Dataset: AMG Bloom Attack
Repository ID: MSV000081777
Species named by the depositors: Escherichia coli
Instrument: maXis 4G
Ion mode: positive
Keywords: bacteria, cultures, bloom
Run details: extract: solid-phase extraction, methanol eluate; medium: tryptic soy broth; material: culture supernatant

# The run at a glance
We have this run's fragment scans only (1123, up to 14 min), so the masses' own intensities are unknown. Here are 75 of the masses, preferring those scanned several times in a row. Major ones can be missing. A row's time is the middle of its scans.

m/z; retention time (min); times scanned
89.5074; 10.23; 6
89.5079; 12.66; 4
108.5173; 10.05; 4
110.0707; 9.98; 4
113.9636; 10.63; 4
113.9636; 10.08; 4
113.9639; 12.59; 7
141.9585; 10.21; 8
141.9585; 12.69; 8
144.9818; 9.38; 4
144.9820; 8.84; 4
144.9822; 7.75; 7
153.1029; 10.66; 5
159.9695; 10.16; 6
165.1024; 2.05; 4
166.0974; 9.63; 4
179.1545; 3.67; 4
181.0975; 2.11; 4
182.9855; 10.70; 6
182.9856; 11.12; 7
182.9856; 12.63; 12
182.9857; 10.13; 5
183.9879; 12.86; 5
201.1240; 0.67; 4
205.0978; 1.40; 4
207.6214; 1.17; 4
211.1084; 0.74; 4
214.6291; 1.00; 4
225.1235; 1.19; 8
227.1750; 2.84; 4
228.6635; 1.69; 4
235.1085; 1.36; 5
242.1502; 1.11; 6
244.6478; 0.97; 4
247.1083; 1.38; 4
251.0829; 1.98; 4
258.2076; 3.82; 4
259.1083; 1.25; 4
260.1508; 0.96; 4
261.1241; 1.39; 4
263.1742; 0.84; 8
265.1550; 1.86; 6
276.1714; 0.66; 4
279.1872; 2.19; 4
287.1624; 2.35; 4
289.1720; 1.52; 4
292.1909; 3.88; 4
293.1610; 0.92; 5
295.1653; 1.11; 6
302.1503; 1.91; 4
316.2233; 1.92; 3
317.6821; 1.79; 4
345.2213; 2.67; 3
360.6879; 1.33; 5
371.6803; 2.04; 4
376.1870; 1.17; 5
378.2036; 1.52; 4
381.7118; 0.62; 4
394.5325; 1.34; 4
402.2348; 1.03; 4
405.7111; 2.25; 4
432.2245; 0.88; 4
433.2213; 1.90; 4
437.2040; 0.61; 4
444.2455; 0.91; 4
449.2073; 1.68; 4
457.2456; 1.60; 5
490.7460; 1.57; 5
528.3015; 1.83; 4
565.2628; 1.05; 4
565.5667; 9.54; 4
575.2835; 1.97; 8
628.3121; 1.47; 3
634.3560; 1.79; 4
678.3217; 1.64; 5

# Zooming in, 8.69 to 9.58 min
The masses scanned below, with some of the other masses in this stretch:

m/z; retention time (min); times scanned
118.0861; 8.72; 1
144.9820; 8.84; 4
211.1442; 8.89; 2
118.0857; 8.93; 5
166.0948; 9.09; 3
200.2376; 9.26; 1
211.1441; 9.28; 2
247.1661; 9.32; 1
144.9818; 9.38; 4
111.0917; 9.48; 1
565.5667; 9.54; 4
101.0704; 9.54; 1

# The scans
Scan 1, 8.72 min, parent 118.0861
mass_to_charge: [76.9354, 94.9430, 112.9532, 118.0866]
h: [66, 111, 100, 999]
Ion formula C5H12NO2+; adduct and structure open. A better scan would help confirm this.

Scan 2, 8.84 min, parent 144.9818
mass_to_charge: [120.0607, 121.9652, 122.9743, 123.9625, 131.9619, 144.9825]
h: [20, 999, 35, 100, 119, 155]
Likely inorganic or metal-containing ion.

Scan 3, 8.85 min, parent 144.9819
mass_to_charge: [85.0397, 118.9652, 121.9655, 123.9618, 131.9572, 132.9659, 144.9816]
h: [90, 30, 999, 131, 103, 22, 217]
Likely inorganic or metal-containing ion.

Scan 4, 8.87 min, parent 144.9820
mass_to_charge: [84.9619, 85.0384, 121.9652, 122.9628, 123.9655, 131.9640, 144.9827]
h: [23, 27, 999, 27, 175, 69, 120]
Likely inorganic or metal-containing ion.

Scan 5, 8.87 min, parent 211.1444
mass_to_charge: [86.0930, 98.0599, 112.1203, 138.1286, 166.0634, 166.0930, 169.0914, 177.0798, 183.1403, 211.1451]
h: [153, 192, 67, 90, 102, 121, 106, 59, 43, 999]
Likely formula C11H18N2O2 ([M+H]+, ion C11H19N2O2+).

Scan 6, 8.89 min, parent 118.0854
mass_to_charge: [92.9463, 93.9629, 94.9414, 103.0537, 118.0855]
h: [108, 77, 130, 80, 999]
Ion formula probably C5H12NO2+.

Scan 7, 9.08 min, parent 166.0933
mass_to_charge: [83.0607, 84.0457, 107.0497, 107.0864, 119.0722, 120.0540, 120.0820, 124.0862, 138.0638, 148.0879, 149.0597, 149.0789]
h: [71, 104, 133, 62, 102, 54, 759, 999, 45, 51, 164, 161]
No annotation.

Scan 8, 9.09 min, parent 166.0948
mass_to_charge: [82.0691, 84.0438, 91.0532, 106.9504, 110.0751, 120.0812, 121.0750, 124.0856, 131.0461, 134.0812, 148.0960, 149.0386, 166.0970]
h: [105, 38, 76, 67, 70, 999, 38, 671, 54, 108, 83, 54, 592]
Low-mass fragments fit 134.0812 C5H12NO3+.

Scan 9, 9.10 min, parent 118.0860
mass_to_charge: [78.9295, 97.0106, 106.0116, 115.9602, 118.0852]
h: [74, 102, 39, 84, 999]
Ion formula probably C5H12NO2+.

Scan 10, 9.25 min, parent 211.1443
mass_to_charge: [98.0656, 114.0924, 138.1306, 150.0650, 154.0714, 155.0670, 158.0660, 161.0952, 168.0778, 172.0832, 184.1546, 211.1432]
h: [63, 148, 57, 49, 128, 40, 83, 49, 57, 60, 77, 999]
[M+H]+ of C11H18N2O2; a weak lead is Cyclo(proline-leucine), CC(C)CC1NC(=O)C2CCCN2C1=O or something close to it.

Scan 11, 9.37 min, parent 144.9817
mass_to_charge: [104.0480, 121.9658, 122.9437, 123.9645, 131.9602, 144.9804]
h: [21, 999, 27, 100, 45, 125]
Likely inorganic or metal-containing ion.

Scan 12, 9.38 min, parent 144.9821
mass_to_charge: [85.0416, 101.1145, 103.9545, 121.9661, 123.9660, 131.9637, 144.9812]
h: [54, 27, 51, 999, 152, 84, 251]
Likely inorganic or metal-containing ion.

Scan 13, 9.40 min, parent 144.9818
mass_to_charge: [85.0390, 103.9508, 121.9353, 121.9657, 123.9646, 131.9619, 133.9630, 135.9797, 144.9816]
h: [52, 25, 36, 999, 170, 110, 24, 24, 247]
Likely inorganic or metal-containing ion.

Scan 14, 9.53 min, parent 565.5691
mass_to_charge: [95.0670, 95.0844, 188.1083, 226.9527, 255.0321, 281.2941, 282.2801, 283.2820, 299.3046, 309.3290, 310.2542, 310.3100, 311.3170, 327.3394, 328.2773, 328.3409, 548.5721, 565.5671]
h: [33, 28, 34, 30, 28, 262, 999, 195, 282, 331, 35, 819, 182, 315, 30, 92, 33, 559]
Likely N-[2-(hexadecanoylamino)ethyl]octadecanamide, CCCCCCCCCCCCCCCCCC(=O)NCCNC(=O)CCCCCCCCCCCCCCC or a close isomer (C36H72N2O2, [M+H]+).
Peaks: 565.5671 = C36H73N2O2+ (precursor); 327.3394 = C20H43N2O+; 310.3100 = C20H40NO+; 309.3290 = C20H41N2+; 299.3046 = C18H39N2O+; 282.2801 = C18H36NO+; 281.2941 = C18H37N2+

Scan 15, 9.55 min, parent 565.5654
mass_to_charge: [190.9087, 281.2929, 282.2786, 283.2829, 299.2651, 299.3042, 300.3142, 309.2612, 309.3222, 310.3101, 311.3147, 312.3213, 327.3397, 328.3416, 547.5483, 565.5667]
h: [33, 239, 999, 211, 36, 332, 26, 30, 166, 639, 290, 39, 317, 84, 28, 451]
Likely N-[2-(hexadecanoylamino)ethyl]octadecanamide, CCCCCCCCCCCCCCCCCC(=O)NCCNC(=O)CCCCCCCCCCCCCCC or a close isomer (C36H72N2O2, [M+H]+). Class: Fatty Acyls.
Peaks: 565.5667 = C36H73N2O2+ (precursor); 327.3397 = C20H43N2O+; 310.3101 = C20H40NO+; 299.3042 = C18H39N2O+; 282.2786 = C18H36NO+; 281.2929 = C18H37N2+

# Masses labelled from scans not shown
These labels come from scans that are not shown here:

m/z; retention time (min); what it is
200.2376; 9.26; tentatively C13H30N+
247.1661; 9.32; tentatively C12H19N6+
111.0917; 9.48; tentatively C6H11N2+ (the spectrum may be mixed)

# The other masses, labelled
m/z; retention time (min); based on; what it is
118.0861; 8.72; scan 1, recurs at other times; probably C5H12NO2+ (perhaps background, or a peak's tail)
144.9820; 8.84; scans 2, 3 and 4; probably an inorganic or metal-containing ion
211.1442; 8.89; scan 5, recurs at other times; probably C11H18N2O2 [M+H]+ (perhaps background, or a peak's tail)
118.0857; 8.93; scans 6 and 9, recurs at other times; tentatively C5H12NO2+ (perhaps background, or a peak's tail)
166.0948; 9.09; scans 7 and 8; unassigned
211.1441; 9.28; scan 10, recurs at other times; tentatively Cyclo(proline-leucine) or an isomer, C11H18N2O2 [M+H]+ (perhaps background, or a peak's tail)
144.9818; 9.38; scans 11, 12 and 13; probably an inorganic or metal-containing ion
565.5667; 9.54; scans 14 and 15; likely N-[2-(hexadecanoylamino)ethyl]octadecanamide or an isomer, C36H72N2O2 [M+H]+, usually a lab contaminant
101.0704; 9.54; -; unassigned